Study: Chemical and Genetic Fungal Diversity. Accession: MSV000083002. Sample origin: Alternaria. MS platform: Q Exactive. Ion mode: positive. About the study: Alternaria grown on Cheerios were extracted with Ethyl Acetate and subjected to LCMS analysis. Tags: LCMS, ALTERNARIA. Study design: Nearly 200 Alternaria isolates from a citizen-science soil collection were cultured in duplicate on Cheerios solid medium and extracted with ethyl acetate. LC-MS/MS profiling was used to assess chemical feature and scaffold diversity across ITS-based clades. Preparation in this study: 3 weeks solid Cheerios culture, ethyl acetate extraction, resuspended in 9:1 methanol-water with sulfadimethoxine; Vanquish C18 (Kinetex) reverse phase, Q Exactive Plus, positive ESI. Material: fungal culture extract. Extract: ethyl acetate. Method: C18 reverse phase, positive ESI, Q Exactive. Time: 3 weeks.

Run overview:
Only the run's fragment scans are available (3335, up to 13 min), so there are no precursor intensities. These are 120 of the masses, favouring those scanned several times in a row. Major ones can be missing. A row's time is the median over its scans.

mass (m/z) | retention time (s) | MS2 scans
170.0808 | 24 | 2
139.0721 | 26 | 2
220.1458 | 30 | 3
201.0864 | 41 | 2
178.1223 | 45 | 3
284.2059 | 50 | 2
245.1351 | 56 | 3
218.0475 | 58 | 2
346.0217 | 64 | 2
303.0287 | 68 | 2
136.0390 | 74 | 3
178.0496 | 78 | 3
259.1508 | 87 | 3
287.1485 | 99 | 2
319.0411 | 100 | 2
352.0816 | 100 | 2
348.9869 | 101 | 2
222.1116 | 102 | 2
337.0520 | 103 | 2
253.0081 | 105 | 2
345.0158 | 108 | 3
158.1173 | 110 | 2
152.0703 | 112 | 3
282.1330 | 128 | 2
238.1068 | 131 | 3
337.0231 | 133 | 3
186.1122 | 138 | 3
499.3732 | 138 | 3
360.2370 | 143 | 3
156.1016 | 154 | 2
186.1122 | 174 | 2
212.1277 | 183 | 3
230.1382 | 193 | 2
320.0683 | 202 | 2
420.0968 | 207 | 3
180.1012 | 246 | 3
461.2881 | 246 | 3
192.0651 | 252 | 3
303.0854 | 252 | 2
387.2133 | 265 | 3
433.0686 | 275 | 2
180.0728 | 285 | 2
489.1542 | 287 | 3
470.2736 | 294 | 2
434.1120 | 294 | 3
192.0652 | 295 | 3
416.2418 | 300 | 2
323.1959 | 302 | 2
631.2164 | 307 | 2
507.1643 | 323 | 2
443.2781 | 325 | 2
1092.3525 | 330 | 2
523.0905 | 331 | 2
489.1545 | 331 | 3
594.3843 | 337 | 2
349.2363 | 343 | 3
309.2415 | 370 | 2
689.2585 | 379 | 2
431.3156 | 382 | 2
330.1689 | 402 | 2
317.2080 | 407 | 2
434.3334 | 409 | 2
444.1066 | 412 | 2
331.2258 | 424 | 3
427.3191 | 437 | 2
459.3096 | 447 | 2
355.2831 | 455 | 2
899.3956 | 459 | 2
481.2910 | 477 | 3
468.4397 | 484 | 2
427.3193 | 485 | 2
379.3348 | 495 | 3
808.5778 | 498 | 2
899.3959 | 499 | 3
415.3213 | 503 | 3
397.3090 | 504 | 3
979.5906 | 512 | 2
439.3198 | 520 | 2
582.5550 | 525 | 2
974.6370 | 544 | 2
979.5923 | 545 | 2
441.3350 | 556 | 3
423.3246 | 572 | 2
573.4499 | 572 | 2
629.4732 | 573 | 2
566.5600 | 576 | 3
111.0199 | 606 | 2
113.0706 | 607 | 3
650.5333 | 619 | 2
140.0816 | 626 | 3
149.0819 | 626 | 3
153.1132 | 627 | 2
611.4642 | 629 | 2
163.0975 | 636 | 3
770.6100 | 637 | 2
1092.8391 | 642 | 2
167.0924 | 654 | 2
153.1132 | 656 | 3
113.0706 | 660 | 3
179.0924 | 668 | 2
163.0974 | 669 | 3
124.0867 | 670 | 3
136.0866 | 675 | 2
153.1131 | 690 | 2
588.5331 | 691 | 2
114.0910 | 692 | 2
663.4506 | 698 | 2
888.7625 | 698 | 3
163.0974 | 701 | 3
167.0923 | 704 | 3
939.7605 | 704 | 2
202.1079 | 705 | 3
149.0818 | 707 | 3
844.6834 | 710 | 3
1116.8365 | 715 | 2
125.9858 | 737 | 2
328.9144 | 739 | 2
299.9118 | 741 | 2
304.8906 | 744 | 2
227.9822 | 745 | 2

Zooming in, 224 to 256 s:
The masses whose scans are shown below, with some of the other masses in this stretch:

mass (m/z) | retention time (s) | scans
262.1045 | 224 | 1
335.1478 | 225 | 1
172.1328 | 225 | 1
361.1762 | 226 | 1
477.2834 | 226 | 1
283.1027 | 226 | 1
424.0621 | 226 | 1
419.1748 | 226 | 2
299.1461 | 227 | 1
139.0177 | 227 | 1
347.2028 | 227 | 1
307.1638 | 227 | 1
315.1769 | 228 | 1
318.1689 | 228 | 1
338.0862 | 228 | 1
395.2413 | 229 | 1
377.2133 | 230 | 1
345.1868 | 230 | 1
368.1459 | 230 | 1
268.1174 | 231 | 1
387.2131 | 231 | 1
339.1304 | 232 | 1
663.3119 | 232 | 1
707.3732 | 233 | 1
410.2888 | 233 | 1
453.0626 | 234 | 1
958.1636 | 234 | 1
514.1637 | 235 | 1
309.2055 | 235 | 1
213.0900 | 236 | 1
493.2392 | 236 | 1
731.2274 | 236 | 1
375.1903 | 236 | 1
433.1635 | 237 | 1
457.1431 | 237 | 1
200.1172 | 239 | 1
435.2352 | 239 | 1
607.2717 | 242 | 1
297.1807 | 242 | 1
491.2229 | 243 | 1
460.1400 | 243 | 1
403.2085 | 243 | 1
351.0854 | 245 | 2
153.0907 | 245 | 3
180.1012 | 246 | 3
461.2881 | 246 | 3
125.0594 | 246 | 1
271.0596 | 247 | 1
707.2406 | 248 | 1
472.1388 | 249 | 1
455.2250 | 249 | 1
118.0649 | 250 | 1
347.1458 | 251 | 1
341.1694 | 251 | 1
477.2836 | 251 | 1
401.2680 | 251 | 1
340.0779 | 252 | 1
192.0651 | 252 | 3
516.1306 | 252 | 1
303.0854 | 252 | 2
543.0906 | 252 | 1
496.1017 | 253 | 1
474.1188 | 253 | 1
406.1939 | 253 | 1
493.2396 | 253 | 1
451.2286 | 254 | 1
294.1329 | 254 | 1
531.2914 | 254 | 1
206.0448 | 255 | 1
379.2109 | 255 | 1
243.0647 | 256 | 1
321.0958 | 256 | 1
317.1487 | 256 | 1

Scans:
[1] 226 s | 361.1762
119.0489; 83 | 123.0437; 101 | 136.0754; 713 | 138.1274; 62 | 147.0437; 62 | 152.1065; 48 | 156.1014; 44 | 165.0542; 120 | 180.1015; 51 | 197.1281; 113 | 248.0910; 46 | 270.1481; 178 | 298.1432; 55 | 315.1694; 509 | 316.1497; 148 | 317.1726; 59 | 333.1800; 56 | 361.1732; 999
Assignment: Ion formula probably C19H25N2O5+.
Peaks:
361.1732 = C19H25N2O5+ precursor
333.1800 = C18H25N2O4+ (loss of CO)
315.1694 = C18H23N2O3+ (loss of CH2O2)
298.1432 = C18H20NO3+ (loss of CH5NO2)
270.1481 = C17H20NO2+ (loss of C2H5NO3)
248.0910 = C13H14NO4+
197.1281 = C10H17N2O2+
180.1015 = C10H14NO2+
165.0542 = C9H9O3+
156.1014 = C8H14NO2+
152.1065 = C9H14NO+
147.0437 = C9H7O2+
138.1274 = C9H16N+
136.0754 = C8H10NO+
123.0437 = C7H7O2+
119.0489 = C8H7O+

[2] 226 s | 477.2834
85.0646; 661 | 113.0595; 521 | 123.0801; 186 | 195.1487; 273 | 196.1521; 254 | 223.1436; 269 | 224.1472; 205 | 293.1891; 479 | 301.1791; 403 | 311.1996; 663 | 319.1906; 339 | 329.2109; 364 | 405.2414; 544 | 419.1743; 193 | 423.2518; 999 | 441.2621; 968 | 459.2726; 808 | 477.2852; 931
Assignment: The ion is C27H41O7+.
Peaks:
477.2852 = C27H41O7+ precursor
459.2726 = C27H39O6+ (loss of H2O)
441.2621 = C27H37O5+ (loss of 2 H2O)
423.2518 = C27H35O4+ (loss of 3 H2O)
405.2414 = C27H33O3+
329.2109 = C21H29O3+
319.1906 = C19H27O4+
311.1996 = C21H27O2+
301.1791 = C19H25O3+
123.0801 = C8H11O+
113.0595 = C6H9O2+
85.0646 = C5H9O+

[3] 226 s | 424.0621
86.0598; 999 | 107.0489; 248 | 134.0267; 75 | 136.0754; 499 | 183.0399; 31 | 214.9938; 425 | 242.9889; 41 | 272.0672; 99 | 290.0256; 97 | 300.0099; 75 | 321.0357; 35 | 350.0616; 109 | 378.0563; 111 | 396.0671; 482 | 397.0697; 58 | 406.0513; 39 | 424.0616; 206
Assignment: Ion C17H18N3O6S2+, likely [M+H]+ of C17H17N3O6S2; structure open.
Peaks:
424.0616 = C17H18N3O6S2+ precursor
396.0671 = C16H18N3O5S2+ (loss of CO)
378.0563 = C16H16N3O4S2+ (loss of CH2O2)
350.0616 = C15H16N3O3S2+ (loss of C2H2O3)
300.0099 = C10H10N3O4S2+
290.0256 = C9H12N3O4S2+
136.0754 = C8H10NO+
134.0267 = C4H8NO2S+
107.0489 = C7H7O+
86.0598 = C4H8NO+

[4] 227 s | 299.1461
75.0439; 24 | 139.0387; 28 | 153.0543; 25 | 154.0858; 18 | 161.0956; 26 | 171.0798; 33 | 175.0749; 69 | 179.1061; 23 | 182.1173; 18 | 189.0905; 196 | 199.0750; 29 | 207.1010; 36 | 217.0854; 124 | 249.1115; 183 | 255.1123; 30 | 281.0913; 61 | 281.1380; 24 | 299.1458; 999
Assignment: The ion is C13H24NaO6+. This ion alone may not settle the call.
Peaks:
299.1458 = C13H24NaO6+ precursor
207.1010 = C12H15O3+
189.0905 = C12H13O2+
179.1061 = C11H15O2+
175.0749 = C11H11O2+
171.0798 = C12H11O+
161.0956 = C11H13O+
153.0543 = C8H9O3+
139.0387 = C7H7O3+
75.0439 = C3H7O2+

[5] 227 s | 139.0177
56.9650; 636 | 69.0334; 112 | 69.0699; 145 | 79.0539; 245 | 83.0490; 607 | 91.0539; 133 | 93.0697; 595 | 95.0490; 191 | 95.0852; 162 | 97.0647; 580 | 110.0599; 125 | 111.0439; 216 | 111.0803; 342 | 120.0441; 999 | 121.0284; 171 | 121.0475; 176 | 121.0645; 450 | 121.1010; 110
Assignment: No confident match or formula.

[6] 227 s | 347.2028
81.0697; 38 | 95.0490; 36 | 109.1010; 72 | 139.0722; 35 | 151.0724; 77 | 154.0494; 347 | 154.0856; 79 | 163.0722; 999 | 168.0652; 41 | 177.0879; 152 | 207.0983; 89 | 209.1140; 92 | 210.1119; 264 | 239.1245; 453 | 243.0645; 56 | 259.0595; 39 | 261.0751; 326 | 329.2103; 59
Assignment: Ion C13H27N6O5+, likely [M+H]+ of C13H26N6O5; structure open.
Ranked candidates for C13H26N6O5 [M+H]+:
COCNc1nc(N(COC)COC)nc(N(COC)COC)n1: 0.43
not listed: 0.57
Peaks:
177.0879 = C7H9N6+
168.0652 = C8H10NO3+
163.0722 = C6H7N6+
154.0856 = C8H12NO2+
154.0494 = C7H8NO3+
109.1010 = C8H13+

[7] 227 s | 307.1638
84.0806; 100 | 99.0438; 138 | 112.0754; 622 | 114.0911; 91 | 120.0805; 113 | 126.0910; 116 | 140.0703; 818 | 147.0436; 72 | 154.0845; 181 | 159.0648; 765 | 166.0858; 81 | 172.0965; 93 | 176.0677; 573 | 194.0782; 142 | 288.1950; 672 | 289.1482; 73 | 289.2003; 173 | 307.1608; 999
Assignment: By mass alone: 172.0965 C8H14NO3+, 159.0648 C7H11O4+, 140.0703 C7H10NO2+, 126.0910 C7H12NO+, 120.0805 C8H10N+, 114.0911 C6H12NO+, 112.0754 C6H10NO+, 99.0438 C5H7O2+, 84.0806 C5H10N+.

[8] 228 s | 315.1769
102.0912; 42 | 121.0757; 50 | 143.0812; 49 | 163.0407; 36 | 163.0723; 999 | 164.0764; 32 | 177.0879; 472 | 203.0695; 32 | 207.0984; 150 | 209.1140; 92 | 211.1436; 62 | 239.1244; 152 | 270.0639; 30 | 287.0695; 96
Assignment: Ion formula probably C12H23N6O4+. This ion alone may not settle the call.
Peaks:
239.1244 = C9H15N6O2+ (loss of C3H8O2)
209.1140 = C8H13N6O+
163.0723 = C6H7N6+
143.0812 = C6H11N2O2+
121.0757 = C7H9N2+
102.0912 = C5H12NO+

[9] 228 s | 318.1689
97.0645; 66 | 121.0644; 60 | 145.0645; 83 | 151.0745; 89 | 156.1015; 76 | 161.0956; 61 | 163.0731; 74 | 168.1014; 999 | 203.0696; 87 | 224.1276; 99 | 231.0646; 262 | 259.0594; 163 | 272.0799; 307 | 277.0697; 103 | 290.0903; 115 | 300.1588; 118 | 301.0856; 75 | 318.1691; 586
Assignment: The ion is C18H24NO4+.
Peaks:
318.1691 = C18H24NO4+ precursor
300.1588 = C18H22NO3+ (loss of H2O)
231.0646 = C13H11O4+ (loss of C5H13N)
224.1276 = C12H18NO3+ (loss of C6H6O)
203.0696 = C12H11O3+
168.1014 = C9H14NO2+
161.0956 = C11H13O+
156.1015 = C8H14NO2+
151.0745 = C9H11O2+
145.0645 = C10H9O+
121.0644 = C8H9O+
97.0645 = C6H9O+

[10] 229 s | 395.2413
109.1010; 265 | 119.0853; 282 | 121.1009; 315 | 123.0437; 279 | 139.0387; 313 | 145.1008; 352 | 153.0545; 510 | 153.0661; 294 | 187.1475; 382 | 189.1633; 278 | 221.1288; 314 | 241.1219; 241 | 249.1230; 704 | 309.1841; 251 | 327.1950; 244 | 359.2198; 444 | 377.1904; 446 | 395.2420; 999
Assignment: Ion C22H35O6+, likely [M+H]+ of C22H34O6; structure open. Likely class: Prenol lipids.
Ranked candidates for C22H34O6 [M+H]+:
Guignardone W, COC1CC(O)C2=C(CC3C(C(C)=CCC(O)C(C)(C)O)CCC3(C)O2)C1=O: 0.35
not listed: 0.65
Peaks:
395.2420 = C22H35O6+ precursor
359.2198 = C22H31O4+ (loss of 2 H2O)
327.1950 = C21H27O3+
309.1841 = C21H25O2+
189.1633 = C14H21+
187.1475 = C14H19+
153.0545 = C8H9O3+
145.1008 = C11H13+
139.0387 = C7H7O3+
123.0437 = C7H7O2+
121.1009 = C9H13+
119.0853 = C9H11+
109.1010 = C8H13+

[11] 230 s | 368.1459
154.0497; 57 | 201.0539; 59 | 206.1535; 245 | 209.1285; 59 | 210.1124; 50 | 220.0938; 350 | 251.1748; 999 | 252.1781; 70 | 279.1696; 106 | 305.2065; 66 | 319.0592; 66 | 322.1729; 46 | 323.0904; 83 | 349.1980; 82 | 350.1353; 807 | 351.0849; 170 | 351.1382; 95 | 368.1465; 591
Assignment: Ion formula probably C19H23NNaO5+.
Peaks:
368.1465 = C19H23NNaO5+ precursor
350.1353 = C19H21NNaO4+ (loss of H2O)
220.0938 = C10H15NNaO3+
210.1124 = C11H16NO3+
206.1535 = C13H20NO+
201.0539 = C12H9O3+
154.0497 = C7H8NO3+

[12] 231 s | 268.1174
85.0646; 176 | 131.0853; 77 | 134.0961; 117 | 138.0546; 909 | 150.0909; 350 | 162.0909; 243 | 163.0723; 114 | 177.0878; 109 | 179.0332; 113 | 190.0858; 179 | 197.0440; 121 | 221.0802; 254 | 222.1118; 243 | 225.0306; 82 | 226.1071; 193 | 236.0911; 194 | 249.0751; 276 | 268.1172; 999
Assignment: Ion formula probably C13H18NO5+.
Peaks:
268.1172 = C13H18NO5+ precursor
236.0911 = C12H14NO4+ (loss of CH4O)
226.1071 = C11H16NO4+ (loss of C2H2O)
222.1118 = C12H16NO3+ (loss of CH2O2)
221.0802 = C12H13O4+ (loss of CH5NO)
197.0440 = C9H9O5+ (loss of C4H9N)
190.0858 = C11H12NO2+ (loss of C2H6O3)
179.0332 = C9H7O4+ (loss of C4H11NO)
162.0909 = C10H12NO+
150.0909 = C9H12NO+
138.0546 = C7H8NO2+
134.0961 = C9H12N+
131.0853 = C10H11+
85.0646 = C5H9O+

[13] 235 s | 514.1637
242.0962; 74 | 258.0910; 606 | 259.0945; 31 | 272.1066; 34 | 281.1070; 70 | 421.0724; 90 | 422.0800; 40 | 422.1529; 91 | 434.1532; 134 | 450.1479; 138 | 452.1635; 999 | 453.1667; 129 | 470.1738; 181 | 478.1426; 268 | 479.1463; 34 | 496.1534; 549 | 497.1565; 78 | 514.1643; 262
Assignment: Ion C23H22F2N7O5+; neutral C23H21F2N7O5, RDBE 16; structure open.
Peaks:
514.1643 = C23H22F2N7O5+ precursor
496.1534 = C23H20F2N7O4+ (loss of H2O)
478.1426 = C23H18F2N7O3+ (loss of 2 H2O)
470.1738 = C22H22F2N7O3+ (loss of CO2)
452.1635 = C22H20F2N7O2+ (loss of CH2O3)
450.1479 = C22H18F2N7O2+ (loss of CH2O2 + H2O)
434.1532 = C22H18F2N7O+ (loss of CH4O4)
422.1529 = C21H18F2N7O+ (loss of C2H4O4)
421.0724 = C21H11F2N4O4+

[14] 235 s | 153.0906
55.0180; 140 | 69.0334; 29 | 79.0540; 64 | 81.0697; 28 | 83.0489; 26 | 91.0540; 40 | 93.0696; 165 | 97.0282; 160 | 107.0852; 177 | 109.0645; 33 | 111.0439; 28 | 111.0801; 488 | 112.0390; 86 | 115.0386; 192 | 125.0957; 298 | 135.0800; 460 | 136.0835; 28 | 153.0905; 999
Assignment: The ion is C9H13O2+.
Peaks:
153.0905 = C9H13O2+ precursor
135.0800 = C9H11O+ (loss of H2O)
125.0957 = C8H13O+ (loss of CO)
111.0801 = C7H11O+ (loss of C2H2O)
111.0439 = C6H7O2+ (loss of C3H6)
109.0645 = C7H9O+ (loss of C2H4O)
107.0852 = C8H11+ (loss of CH2O2)
97.0282 = C5H5O2+ (loss of C4H8)
93.0696 = C7H9+ (loss of C2H4O2)
91.0540 = C7H7+ (loss of C2H6O2)
83.0489 = C5H7O+ (loss of C4H6O)
81.0697 = C6H9+ (loss of C3H4O2)
79.0540 = C6H7+ (loss of C3H6O2)
69.0334 = C4H5O+ (loss of C5H8O)
55.0180 = C3H3O+ (loss of C6H10O)

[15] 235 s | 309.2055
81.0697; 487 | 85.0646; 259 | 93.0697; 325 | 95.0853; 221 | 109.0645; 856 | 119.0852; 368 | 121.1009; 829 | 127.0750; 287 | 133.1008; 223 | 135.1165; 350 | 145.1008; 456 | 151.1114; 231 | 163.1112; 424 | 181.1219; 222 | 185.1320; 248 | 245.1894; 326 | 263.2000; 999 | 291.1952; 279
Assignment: The ion is C18H29O4+.
Peaks:
291.1952 = C18H27O3+ (loss of H2O)
263.2000 = C17H27O2+ (loss of CH2O2)
245.1894 = C17H25O+ (loss of CH2O2 + H2O)
181.1219 = C11H17O2+
163.1112 = C11H15O+
151.1114 = C10H15O+
145.1008 = C11H13+
135.1165 = C10H15+
133.1008 = C10H13+
127.0750 = C7H11O2+
121.1009 = C9H13+
119.0852 = C9H11+
109.0645 = C7H9O+
95.0853 = C7H11+
93.0697 = C7H9+
85.0646 = C5H9O+
81.0697 = C6H9+

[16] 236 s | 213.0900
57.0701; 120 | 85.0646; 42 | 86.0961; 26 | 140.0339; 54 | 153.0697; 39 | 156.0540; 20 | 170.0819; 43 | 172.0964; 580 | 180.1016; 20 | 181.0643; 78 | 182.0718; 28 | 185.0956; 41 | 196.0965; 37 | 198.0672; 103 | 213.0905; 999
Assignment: The ion is C14H13O2+.

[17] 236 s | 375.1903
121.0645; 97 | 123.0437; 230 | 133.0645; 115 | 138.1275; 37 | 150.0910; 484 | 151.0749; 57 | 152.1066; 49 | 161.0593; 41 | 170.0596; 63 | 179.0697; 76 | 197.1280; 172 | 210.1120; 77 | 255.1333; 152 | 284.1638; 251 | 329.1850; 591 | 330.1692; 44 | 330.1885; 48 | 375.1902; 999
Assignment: Ion C20H27N2O5+, likely [M+H]+ of C20H26N2O5; structure open.
Peaks:
375.1902 = C20H27N2O5+ precursor
330.1692 = C19H24NO4+ (loss of CH3NO)
329.1850 = C19H25N2O3+ (loss of CH2O2)
284.1638 = C18H22NO2+ (loss of C2H5NO3)
255.1333 = C12H19N2O4+
210.1120 = C11H16NO3+
197.1280 = C10H17N2O2+
179.0697 = C10H11O3+
170.0596 = C11H8NO+
161.0593 = C10H9O2+
152.1066 = C9H14NO+
151.0749 = C9H11O2+
150.0910 = C9H12NO+
138.1275 = C9H16N+
133.0645 = C9H9O+
123.0437 = C7H7O2+
121.0645 = C8H9O+

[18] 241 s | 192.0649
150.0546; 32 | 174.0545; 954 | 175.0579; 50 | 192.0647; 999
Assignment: The ion is C10H10NO3+.
Peaks:
192.0647 = C10H10NO3+ precursor
174.0545 = C10H8NO2+ (loss of H2O)

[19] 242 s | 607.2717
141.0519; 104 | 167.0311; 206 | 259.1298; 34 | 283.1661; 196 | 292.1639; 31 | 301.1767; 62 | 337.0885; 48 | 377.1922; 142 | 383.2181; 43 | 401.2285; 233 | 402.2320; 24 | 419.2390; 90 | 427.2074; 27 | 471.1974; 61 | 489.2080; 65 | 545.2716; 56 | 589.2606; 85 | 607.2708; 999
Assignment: Ion C29H44NaO12+, likely [M+Na]+ of C29H44O12; structure open.
Peaks:
607.2708 = C29H44NaO12+ precursor
589.2606 = C29H42NaO11+ (loss of H2O)
545.2716 = C28H42NaO9+ (loss of CH2O3)
489.2080 = C24H34NaO9+
471.1974 = C24H32NaO8+
427.2074 = C23H32NaO6+
419.2390 = C22H36NaO6+
401.2285 = C22H34NaO5+
383.2181 = C22H32NaO4+
377.1922 = C19H30NaO6+
337.0885 = C14H18NaO8+
301.1767 = C17H26NaO3+
283.1661 = C17H24NaO2+
259.1298 = C14H20NaO3+
167.0311 = C6H8NaO4+
141.0519 = C5H10NaO3+

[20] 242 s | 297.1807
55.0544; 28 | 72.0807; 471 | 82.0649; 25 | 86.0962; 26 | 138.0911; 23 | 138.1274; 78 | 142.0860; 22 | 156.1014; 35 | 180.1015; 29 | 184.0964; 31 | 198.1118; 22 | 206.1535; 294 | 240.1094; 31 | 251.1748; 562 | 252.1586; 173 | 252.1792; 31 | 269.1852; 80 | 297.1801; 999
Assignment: The ion is C15H25N2O4+.
Peaks:
297.1801 = C15H25N2O4+ precursor
269.1852 = C14H25N2O3+ (loss of CO)
252.1586 = C14H22NO3+ (loss of CH3NO)
251.1748 = C14H23N2O2+ (loss of CH2O2)
206.1535 = C13H20NO+ (loss of C2H5NO3)
184.0964 = C9H14NO3+
180.1015 = C10H14NO2+
156.1014 = C8H14NO2+
138.1274 = C9H16N+
138.0911 = C8H12NO+
86.0962 = C5H12N+
82.0649 = C5H8N+
72.0807 = C4H10N+
55.0544 = C4H7+

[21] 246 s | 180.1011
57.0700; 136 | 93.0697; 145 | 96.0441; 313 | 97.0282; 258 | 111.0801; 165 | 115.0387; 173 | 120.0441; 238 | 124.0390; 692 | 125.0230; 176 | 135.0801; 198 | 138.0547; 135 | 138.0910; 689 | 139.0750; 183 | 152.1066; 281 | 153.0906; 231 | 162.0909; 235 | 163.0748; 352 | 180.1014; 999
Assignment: Ion formula probably C10H14NO2+.
Peaks:
180.1014 = C10H14NO2+ precursor
163.0748 = C10H11O2+ (loss of NH3)
162.0909 = C10H12NO+ (loss of H2O)
153.0906 = C9H13O2+ (loss of HCN)
152.1066 = C9H14NO+ (loss of CO)
139.0750 = C8H11O2+ (loss of C2H3N)
138.0910 = C8H12NO+ (loss of C2H2O)
138.0547 = C7H8NO2+ (loss of C3H6)
135.0801 = C9H11O+ (loss of CH3NO)
124.0390 = C6H6NO2+ (loss of C4H8)
120.0441 = C7H6NO+ (loss of C3H8O)
111.0801 = C7H11O+ (loss of C3H3NO)
97.0282 = C5H5O2+ (loss of C5H9N)
96.0441 = C5H6NO+ (loss of C5H8O)
93.0697 = C7H9+ (loss of C3H5NO2)
57.0700 = C4H9+

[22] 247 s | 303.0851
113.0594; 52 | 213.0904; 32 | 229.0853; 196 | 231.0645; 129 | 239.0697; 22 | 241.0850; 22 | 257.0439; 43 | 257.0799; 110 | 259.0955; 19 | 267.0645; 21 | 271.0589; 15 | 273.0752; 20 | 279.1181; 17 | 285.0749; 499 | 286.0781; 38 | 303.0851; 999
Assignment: Ion C16H15O6+, likely [M+H]+ of C16H14O6; structure open.
Peaks:
303.0851 = C16H15O6+ precursor
285.0749 = C16H13O5+ (loss of H2O)
267.0645 = C16H11O4+ (loss of 2 H2O)
257.0799 = C15H13O4+ (loss of CH2O2)
257.0439 = C14H9O5+ (loss of C2H6O)
241.0850 = C15H13O3+ (loss of CH2O3)
239.0697 = C15H11O3+ (loss of CH2O2 + H2O)
231.0645 = C13H11O4+ (loss of C3H4O2)
229.0853 = C14H13O3+ (loss of C2H2O3)
213.0904 = C14H13O2+ (loss of C2H2O4)
113.0594 = C6H9O2+

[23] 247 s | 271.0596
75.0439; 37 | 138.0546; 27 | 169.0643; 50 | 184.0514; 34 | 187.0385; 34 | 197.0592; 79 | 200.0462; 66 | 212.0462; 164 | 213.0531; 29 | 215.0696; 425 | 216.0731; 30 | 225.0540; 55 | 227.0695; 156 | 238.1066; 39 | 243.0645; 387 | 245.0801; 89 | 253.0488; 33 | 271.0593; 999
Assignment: The ion is C15H11O5+.
Peaks:
271.0593 = C15H11O5+ precursor
253.0488 = C15H9O4+ (loss of H2O)
243.0645 = C14H11O4+ (loss of CO)
227.0695 = C14H11O3+ (loss of CO2)
225.0540 = C14H9O3+ (loss of CH2O2)
215.0696 = C13H11O3+ (loss of C2O2)
212.0462 = C13H8O3+•
200.0462 = C12H8O3+•
197.0592 = C13H9O2+ (loss of C2H2O3)
187.0385 = C11H7O3+ (loss of C4H4O2)
169.0643 = C12H9O+

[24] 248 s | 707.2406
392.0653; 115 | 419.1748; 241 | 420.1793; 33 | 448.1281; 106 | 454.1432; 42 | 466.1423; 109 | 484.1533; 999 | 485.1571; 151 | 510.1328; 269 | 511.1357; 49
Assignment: Ranked ion formulas (unconfirmed): C34H40N2NaO13+ 0.12.

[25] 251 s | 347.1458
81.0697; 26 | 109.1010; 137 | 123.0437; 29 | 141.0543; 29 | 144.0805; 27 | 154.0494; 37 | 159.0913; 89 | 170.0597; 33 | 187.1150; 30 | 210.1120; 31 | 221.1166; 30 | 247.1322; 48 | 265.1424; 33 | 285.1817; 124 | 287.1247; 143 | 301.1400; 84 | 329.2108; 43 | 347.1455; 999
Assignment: Ion C17H24NaO6+, likely [M+Na]+ of C17H24O6; structure open.
Peaks:
347.1455 = C17H24NaO6+ precursor
301.1400 = C16H22NaO4+ (loss of CH2O2)
287.1247 = C15H20NaO4+ (loss of C2H4O2)
265.1424 = C15H21O4+ (loss of C2H3NaO2)
247.1322 = C15H19O3+
221.1166 = C13H17O3+
141.0543 = C7H9O3+
123.0437 = C7H7O2+
109.1010 = C8H13+
81.0697 = C6H9+

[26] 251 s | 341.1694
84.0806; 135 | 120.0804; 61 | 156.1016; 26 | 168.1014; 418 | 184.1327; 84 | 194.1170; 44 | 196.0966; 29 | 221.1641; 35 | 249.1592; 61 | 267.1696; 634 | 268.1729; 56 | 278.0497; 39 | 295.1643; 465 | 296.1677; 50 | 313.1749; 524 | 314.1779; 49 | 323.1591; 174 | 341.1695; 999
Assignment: Ion C16H25N2O6+, likely [M+H]+ of C16H24N2O6; structure open.
Peaks:
341.1695 = C16H25N2O6+ precursor
323.1591 = C16H23N2O5+ (loss of H2O)
313.1749 = C15H25N2O5+ (loss of CO)
295.1643 = C15H23N2O4+ (loss of CH2O2)
267.1696 = C14H23N2O3+ (loss of C2H2O3)
249.1592 = C14H21N2O2+ (loss of C2H4O4)
221.1641 = C13H21N2O+
196.0966 = C10H14NO3+
194.1170 = C11H16NO2+
184.1327 = C10H18NO2+
168.1014 = C9H14NO2+
156.1016 = C8H14NO2+
120.0804 = C8H10N+
84.0806 = C5H10N+

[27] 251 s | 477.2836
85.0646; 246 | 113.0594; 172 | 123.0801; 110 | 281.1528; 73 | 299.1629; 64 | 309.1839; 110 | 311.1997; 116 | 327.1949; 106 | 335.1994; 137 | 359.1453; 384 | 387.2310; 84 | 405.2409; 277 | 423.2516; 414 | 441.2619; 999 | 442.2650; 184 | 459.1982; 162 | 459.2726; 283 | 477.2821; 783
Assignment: The ion is C27H41O7+.
Peaks:
477.2821 = C27H41O7+ precursor
459.2726 = C27H39O6+ (loss of H2O)
441.2619 = C27H37O5+ (loss of 2 H2O)
423.2516 = C27H35O4+ (loss of 3 H2O)
405.2409 = C27H33O3+
387.2310 = C27H31O2+
327.1949 = C21H27O3+
311.1997 = C21H27O2+
299.1629 = C19H23O3+
123.0801 = C8H11O+
113.0594 = C6H9O2+
85.0646 = C5H9O+

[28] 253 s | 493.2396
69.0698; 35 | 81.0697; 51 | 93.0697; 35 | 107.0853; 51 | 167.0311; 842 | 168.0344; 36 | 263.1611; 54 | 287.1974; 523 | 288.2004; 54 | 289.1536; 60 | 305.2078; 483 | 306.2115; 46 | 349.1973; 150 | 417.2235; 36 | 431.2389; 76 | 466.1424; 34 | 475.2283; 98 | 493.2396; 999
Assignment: Ion C24H38NaO9+, likely [M+Na]+ of C24H38O9; structure open.
Peaks:
493.2396 = C24H38NaO9+ precursor
475.2283 = C24H36NaO8+ (loss of H2O)
431.2389 = C23H36NaO6+ (loss of CH2O3)
417.2235 = C22H34NaO6+ (loss of C2H4O3)
349.1973 = C18H30NaO5+
305.2078 = C17H30NaO3+
287.1974 = C17H28NaO2+
263.1611 = C14H24NaO3+
167.0311 = C6H8NaO4+
107.0853 = C8H11+
93.0697 = C7H9+
81.0697 = C6H9+
69.0698 = C5H9+

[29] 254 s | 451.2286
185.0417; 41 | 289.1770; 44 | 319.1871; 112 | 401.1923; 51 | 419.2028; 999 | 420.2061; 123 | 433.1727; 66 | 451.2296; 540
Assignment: Ion C22H36NaO8+, likely [M+Na]+ of C22H36O8; structure open.
Peaks:
451.2296 = C22H36NaO8+ precursor
419.2028 = C21H32NaO7+ (loss of CH4O)
319.1871 = C17H28NaO4+
289.1770 = C16H26NaO3+
185.0417 = C6H10NaO5+

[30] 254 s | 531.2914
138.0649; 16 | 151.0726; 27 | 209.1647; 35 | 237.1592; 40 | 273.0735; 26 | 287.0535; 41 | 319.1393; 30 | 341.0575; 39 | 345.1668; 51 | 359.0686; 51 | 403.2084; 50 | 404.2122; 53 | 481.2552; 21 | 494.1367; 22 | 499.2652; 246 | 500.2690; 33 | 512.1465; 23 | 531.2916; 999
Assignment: Ion C28H44NaO8+, likely [M+Na]+ of C28H44O8; structure open.
Peaks:
531.2916 = C28H44NaO8+ precursor
499.2652 = C27H40NaO7+ (loss of CH4O)
403.2084 = C21H32NaO6+
345.1668 = C18H26NaO5+
273.0735 = C13H14NaO5+
151.0726 = C7H12NaO2+

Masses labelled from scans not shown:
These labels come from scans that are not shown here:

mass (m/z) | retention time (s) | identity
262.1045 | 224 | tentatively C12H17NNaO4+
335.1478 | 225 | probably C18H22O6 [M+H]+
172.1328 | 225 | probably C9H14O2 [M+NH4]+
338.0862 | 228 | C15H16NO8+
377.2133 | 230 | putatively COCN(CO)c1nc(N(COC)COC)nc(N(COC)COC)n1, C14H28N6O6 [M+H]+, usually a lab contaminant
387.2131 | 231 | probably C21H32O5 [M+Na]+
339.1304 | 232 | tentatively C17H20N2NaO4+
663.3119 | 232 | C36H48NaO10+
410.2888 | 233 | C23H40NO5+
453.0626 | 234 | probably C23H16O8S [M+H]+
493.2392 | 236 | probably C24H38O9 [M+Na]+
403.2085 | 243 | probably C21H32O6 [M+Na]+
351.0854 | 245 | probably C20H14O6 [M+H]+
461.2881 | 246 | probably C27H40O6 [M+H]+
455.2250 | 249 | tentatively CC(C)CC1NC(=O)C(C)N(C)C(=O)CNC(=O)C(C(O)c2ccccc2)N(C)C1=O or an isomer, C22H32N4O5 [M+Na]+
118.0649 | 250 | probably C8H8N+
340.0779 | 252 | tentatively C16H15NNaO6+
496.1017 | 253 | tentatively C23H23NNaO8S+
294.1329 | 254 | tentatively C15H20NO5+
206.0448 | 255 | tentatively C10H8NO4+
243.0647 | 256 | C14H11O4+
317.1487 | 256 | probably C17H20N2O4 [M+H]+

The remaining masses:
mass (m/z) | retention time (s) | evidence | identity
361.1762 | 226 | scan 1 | tentatively C19H25N2O5+
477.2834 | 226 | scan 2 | C27H41O7+
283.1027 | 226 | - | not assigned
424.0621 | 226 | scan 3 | probably C17H17N3O6S2 [M+H]+
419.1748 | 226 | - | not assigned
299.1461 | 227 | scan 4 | probably C13H24NaO6+
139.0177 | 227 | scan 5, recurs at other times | not assigned (perhaps background, or a peak's tail)
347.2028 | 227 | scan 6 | probably C13H26N6O5 [M+H]+
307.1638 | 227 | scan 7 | not assigned
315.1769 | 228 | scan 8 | tentatively C12H23N6O4+
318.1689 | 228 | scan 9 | C18H24NO4+
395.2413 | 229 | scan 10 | probably C22H34O6 [M+H]+
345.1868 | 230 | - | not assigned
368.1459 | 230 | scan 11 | tentatively C19H23NNaO5+
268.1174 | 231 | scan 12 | tentatively C13H18NO5+
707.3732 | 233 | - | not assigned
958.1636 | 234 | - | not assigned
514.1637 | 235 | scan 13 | C23H22F2N7O5+
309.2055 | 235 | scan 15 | C18H29O4+
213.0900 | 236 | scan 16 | probably C14H13O2+
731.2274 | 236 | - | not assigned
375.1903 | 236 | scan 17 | probably C20H26N2O5 [M+H]+
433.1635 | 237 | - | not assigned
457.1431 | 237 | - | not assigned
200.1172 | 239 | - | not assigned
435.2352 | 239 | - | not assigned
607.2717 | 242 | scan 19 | probably C29H44O12 [M+Na]+
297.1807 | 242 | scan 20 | C15H25N2O4+
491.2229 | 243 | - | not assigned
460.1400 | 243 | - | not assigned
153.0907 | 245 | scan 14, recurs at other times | C9H13O2+ (perhaps background, or a peak's tail)
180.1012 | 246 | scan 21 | tentatively C10H14NO2+
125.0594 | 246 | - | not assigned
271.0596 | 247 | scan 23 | C15H11O5+
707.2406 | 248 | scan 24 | not assigned
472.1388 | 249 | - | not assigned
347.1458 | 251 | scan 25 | probably C17H24O6 [M+Na]+
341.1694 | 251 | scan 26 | probably C16H24N2O6 [M+H]+
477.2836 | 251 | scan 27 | C27H41O7+
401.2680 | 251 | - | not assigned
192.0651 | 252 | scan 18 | C10H10NO3+
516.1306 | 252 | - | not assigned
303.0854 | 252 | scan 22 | probably C16H14O6 [M+H]+
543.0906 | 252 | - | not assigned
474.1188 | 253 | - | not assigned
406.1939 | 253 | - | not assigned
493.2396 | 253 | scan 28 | probably C24H38O9 [M+Na]+
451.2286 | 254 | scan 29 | probably C22H36O8 [M+Na]+
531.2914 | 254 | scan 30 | probably C28H44O8 [M+Na]+
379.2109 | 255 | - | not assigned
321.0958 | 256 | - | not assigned